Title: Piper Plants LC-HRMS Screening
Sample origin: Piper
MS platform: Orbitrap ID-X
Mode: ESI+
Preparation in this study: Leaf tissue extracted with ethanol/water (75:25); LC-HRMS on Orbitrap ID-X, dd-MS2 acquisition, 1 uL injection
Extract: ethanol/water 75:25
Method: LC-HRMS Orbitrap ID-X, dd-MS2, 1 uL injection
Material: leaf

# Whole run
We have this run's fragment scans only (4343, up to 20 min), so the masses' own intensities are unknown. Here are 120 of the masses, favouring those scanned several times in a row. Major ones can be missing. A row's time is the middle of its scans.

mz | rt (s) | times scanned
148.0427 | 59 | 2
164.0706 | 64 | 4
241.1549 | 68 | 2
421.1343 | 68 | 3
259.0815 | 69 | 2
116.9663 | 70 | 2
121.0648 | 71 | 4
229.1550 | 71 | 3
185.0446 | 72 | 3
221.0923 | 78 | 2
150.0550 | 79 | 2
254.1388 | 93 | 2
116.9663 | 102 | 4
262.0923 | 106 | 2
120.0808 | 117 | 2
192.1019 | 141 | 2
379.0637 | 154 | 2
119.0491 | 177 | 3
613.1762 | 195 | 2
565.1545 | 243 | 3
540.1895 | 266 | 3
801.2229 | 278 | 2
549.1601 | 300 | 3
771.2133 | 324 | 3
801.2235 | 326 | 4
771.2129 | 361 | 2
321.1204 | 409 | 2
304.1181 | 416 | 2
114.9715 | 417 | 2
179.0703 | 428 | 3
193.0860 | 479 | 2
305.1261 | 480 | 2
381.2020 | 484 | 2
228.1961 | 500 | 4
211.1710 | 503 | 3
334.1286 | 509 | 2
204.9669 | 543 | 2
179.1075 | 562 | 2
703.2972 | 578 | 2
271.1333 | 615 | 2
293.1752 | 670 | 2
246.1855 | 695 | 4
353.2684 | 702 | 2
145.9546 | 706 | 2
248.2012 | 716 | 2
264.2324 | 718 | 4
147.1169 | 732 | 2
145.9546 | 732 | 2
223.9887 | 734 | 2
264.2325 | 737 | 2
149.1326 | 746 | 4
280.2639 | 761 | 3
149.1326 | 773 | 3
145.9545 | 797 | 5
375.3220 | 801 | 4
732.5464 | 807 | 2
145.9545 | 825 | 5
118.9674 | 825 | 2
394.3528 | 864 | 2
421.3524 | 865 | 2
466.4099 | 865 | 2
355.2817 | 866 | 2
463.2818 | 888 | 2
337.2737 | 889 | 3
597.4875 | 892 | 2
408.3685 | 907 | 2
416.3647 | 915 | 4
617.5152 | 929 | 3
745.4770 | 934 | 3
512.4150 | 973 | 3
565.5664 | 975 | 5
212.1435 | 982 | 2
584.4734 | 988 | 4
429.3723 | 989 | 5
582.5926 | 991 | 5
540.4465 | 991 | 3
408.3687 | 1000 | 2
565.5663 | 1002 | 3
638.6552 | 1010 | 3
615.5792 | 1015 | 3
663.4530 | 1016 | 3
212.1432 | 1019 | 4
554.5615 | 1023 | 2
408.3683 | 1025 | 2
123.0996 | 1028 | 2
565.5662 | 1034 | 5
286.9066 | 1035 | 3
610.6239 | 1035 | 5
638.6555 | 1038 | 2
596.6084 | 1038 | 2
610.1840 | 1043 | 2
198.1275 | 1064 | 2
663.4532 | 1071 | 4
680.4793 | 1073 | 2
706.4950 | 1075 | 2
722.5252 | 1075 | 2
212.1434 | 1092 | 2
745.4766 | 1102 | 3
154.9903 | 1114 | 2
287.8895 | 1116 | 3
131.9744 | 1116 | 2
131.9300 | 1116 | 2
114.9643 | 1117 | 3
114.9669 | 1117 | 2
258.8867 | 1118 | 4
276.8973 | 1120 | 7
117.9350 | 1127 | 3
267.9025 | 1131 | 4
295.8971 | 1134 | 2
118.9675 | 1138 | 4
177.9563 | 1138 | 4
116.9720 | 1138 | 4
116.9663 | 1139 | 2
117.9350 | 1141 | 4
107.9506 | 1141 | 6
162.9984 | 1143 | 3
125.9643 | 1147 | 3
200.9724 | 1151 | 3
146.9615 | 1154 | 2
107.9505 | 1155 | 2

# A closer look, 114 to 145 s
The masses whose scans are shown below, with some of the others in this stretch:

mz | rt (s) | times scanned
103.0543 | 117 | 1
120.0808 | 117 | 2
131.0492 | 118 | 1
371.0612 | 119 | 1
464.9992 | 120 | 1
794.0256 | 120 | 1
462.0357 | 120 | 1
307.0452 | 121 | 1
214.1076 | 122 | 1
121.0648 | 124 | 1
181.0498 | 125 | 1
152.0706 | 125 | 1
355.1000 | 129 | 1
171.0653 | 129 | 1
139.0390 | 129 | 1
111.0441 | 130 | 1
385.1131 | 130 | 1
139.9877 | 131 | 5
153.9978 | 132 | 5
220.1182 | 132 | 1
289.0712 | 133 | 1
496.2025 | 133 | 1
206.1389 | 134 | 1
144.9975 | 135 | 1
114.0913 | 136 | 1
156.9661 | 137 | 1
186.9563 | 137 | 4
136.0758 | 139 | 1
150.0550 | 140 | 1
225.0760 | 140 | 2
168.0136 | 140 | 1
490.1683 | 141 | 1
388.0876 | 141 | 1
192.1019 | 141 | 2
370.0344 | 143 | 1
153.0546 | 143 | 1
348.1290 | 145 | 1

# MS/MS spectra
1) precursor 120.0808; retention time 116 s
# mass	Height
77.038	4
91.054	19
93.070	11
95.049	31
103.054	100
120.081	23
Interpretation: The ion is C8H10N+. (p = 1.00).
Assigned peaks: 91.054 C7H7+; 93.070 C7H9+; 103.054 C8H7+; 120.081 precursor

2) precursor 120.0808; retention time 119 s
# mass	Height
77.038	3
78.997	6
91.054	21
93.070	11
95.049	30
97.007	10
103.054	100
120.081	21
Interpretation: The ion is C8H10N+. (p = 1.00).
Assigned peaks: 91.054 C7H7+; 93.070 C7H9+; 103.054 C8H7+; 120.081 precursor

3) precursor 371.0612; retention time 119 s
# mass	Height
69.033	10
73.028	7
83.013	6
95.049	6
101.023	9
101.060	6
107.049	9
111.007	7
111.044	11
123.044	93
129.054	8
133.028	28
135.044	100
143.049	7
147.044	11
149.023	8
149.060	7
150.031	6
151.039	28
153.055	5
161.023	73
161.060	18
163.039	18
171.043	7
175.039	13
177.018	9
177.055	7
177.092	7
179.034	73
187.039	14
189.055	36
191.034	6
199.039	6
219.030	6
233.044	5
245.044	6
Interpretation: The ion is C15H15O11+. (p = 0.99).
Assigned peaks: 69.033 C4H5O+; 73.028 C3H5O2+; 83.013 C4H3O2+; 95.049 C6H7O+; 101.023 C4H5O3+; 101.060 C5H9O2+; 107.049 C7H7O+; 111.007 C5H3O3+; 111.044 C6H7O2+; 123.044 C7H7O2+; 129.054 C6H9O3+; 133.028 C8H5O2+; 135.044 C8H7O2+; 143.049 C10H7O+; 147.044 C9H7O2+; 149.023 C8H5O3+; 149.060 C9H9O2+; 151.039 C8H7O3+; 153.055 C8H9O3+; 161.023 C9H5O3+; 161.060 C10H9O2+; 163.039 C9H7O3+; 171.043 C11H7O2+; 175.039 C10H7O3+; 177.018 C9H5O4+; 177.055 C10H9O3+; 177.092 C11H13O2+; 179.034 C9H7O4+; 187.039 C11H7O3+; 189.055 C11H9O3+; 191.034 C10H7O4+; 199.039 C12H7O3+; 233.044 C12H9O5+; 245.044 C13H9O5+

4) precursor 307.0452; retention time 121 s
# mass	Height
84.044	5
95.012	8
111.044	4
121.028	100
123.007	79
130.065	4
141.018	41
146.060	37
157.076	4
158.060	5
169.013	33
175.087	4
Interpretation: Likely formula C14H10O8 ([M+H]+, ion C14H11O8+). (p = 0.92).
Assigned peaks: 95.012 C5H3O2+; 121.028 C7H5O2+; 141.018 C6H5O4+; 169.013 C7H5O5+

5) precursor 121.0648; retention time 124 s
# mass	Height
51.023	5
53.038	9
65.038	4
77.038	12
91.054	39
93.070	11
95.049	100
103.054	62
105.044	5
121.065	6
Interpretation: The ion is C8H9O+. (p = 1.00).
Assigned peaks: 51.023 C4H3+; 53.038 C4H5+; 65.038 C5H5+; 77.038 C6H5+; 91.054 C7H7+; 93.070 C7H9+; 95.049 C6H7O+; 103.054 C8H7+; 121.065 precursor

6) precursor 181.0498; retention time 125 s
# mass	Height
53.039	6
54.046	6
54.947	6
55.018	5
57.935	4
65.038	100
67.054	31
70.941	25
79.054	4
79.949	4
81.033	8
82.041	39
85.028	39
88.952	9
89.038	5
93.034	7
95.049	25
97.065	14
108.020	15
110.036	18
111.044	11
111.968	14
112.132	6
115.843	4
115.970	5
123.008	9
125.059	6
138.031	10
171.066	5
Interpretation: The ion is C9H9O4+. (p = 1.00). Class: Benzene and substituted derivatives.
Assigned peaks: 53.039 C4H5+; 55.018 C3H3O+; 65.038 C5H5+; 67.054 C5H7+; 79.054 C6H7+; 81.033 C5H5O+; 85.028 C4H5O2+; 89.038 C7H5+; 93.034 C6H5O+; 95.049 C6H7O+; 97.065 C6H9O+; 108.020 C6H4O2+•; 110.036 C6H6O2+•; 111.044 C6H7O2+; 125.059 C7H9O2+; 138.031 C7H6O3+•

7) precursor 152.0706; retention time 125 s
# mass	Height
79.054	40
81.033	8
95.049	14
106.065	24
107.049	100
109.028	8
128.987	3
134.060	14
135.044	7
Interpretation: The ion is C8H10NO2+. (p = 1.00). Class: Phenols.
Structure candidates for C8H11NO3 [M+H-H2O]+, most likely first: 0.42 Norepinephrine, NCC(O)c1ccc(O)c(O)c1; 0.03 2-(2-amino-1-hydroxyethyl)benzene-1,4-diol, NCC(O)c1cc(O)ccc1O; 0.55 none of these
Assigned peaks: 79.054 C6H7+; 81.033 C5H5O+; 95.049 C6H7O+; 106.065 C7H8N+; 107.049 C7H7O+; 109.028 C6H5O2+; 134.060 C8H8NO+; 135.044 C8H7O2+

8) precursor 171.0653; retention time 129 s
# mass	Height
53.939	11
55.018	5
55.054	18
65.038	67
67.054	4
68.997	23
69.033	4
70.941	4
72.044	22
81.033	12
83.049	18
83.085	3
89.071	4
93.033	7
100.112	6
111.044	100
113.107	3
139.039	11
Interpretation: Likely formula C8H10O4 ([M+H]+, ion C8H11O4+). (p = 0.99).
Assigned peaks: 55.018 C3H3O+; 55.054 C4H7+; 65.038 C5H5+; 68.997 C3HO2+; 81.033 C5H5O+; 83.049 C5H7O+; 93.033 C6H5O+; 111.044 C6H7O2+; 139.039 C7H7O3+

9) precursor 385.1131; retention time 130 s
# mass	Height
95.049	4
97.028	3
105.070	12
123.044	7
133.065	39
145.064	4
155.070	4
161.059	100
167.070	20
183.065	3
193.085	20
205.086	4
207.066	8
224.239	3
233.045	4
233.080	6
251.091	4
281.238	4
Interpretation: Likely formula C17H20O10 ([M+H]+, ion C17H21O10+). (p = 0.92).
Assigned peaks: 95.049 C6H7O+; 105.070 C8H9+; 123.044 C7H7O2+; 133.065 C9H9O+; 161.059 C10H9O2+; 167.070 C9H11O3+; 193.085 C11H13O3+; 207.066 C11H11O4+; 233.080 C13H13O4+; 251.091 C13H15O5+

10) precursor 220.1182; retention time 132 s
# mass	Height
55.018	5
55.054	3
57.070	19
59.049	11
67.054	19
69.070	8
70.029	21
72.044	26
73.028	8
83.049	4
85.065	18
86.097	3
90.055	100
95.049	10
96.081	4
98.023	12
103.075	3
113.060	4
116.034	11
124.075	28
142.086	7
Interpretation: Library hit: pantothenic acid; C9H17NO5; [M+H]+; C(C)(C)(CO)C(O)C(=O)NCCC(=O)O. Stereochemistry is not determined. Belongs to Organic oxygen compounds > Organooxygen compounds.
Assigned peaks: 55.018 C3H3O+; 55.054 C4H7+; 57.070 C4H9+; 59.049 C3H7O+; 67.054 C5H7+; 69.070 C5H9+; 70.029 C3H4NO+; 72.044 C3H6NO+; 73.028 C3H5O2+; 83.049 C5H7O+; 85.065 C5H9O+; 86.097 C5H12N+; 90.055 C3H8NO2+; 95.049 C6H7O+; 96.081 C6H10N+; 98.023 C4H4NO2+; 103.075 C5H11O2+; 113.060 C6H9O2+; 116.034 C4H6NO3+; 124.075 C7H10NO+; 142.086 C7H12NO2+

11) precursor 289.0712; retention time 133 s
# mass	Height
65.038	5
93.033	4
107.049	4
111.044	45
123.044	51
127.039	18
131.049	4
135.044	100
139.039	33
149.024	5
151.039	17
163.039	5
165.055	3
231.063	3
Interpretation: Likely formula C15H12O6 ([M+H]+, ion C15H13O6+). (p = 0.96).
Structure candidates for C15H12O6 [M+H]+, most likely first: 0.12 2-(3,4-dihydroxyphenyl)-2H-chromene-3,5,7-triol, OC1=Cc2c(O)cc(O)cc2OC1c1ccc(O)c(O)c1; 0.06 Oc1ccc2c(c1)OC1c3c(O)cc(O)cc3OC2C1O; 0.05 2-(2,6-dihydroxyphenyl)-5,7-dihydroxy-4H-chromen-3-one, O=C1Cc2c(O)cc(O)cc2OC1c1c(O)cccc1O; 0.77 none of these
Assigned peaks: 65.038 C5H5+; 107.049 C7H7O+; 111.044 C6H7O2+; 123.044 C7H7O2+; 127.039 C6H7O3+; 135.044 C8H7O2+; 139.039 C7H7O3+; 149.024 C8H5O3+; 151.039 C8H7O3+; 163.039 C9H7O3+

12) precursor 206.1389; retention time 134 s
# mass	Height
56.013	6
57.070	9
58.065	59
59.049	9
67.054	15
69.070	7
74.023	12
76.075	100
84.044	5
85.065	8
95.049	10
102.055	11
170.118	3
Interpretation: Dexpanthenol, C9H19NO4, [M+H]+, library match (level 2). SMILES CC(C)(CO)C(O)C(=O)NCCCO. Compound class: Lipids and lipid-like molecules / Fatty Acyls.
Assigned peaks: 56.013 C2H2NO+; 57.070 C4H9+; 58.065 C3H8N+; 59.049 C3H7O+; 67.054 C5H7+; 69.070 C5H9+; 74.023 C2H4NO2+; 76.075 C3H10NO+; 84.044 C4H6NO+; 85.065 C5H9O+; 95.049 C6H7O+; 102.055 C4H8NO2+; 170.118 C9H16NO2+

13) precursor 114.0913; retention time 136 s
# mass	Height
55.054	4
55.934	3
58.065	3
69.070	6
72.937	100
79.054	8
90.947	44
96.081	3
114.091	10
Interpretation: Tentative composition C6H12NO+. Much of the strong signal is not assigned to this ion.

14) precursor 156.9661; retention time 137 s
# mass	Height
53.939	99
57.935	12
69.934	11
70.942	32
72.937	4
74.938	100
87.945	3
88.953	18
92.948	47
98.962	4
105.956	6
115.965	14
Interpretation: Likely inorganic or metal-containing ion. (p = 0.80)

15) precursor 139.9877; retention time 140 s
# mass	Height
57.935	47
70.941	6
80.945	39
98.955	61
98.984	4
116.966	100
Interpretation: Likely inorganic or metal-containing ion. (p = 0.80)

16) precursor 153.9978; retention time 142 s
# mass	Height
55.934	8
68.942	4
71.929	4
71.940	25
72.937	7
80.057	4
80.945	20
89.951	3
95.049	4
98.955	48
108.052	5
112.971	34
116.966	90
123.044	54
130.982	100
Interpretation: Likely inorganic or metal-containing ion. This scan alone may not settle the call. (p = 0.78)

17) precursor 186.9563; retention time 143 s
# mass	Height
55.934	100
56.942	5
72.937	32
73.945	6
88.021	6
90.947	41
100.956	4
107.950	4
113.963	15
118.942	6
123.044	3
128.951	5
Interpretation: Likely inorganic or metal-containing ion. (p = 0.80)

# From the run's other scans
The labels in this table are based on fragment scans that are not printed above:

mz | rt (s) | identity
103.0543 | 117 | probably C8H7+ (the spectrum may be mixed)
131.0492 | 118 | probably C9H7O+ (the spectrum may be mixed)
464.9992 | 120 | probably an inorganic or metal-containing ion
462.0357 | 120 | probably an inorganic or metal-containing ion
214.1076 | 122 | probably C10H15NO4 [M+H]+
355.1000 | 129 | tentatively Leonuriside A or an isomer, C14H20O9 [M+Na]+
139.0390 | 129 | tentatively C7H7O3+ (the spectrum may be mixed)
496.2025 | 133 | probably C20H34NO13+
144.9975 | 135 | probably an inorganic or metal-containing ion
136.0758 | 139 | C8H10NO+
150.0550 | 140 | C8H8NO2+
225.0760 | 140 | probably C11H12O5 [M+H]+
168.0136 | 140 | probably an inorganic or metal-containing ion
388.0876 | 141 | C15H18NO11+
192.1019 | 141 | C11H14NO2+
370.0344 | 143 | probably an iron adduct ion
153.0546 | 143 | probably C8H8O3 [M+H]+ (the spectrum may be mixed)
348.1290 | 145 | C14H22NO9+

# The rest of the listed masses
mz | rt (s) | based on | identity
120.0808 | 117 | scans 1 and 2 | C8H10N+
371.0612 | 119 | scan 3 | C15H15O11+
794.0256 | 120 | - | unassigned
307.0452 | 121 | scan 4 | probably C14H10O8 [M+H]+
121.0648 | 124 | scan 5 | C8H9O+
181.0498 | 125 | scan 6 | C9H9O4+
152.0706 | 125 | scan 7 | C8H10NO2+
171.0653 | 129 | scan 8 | probably C8H10O4 [M+H]+
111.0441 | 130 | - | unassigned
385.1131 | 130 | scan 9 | probably C17H20O10 [M+H]+
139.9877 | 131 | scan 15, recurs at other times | probably an inorganic or metal-containing ion (perhaps background, or a peak's tail)
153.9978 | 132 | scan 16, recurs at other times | probably an inorganic or metal-containing ion (perhaps background, or a peak's tail)
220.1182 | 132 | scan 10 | putatively pantothenic acid, C9H17NO5 [M+H]+
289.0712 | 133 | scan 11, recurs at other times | probably C15H12O6 [M+H]+ (perhaps background, or a peak's tail)
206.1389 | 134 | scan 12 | putatively Dexpanthenol, C9H19NO4 [M+H]+
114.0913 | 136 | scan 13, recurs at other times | tentatively C6H12NO+ (the spectrum may be mixed) (perhaps background, or a peak's tail)
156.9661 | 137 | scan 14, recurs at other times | probably an inorganic or metal-containing ion (perhaps background, or a peak's tail)
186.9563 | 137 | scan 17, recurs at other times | probably an inorganic or metal-containing ion (perhaps background, or a peak's tail)
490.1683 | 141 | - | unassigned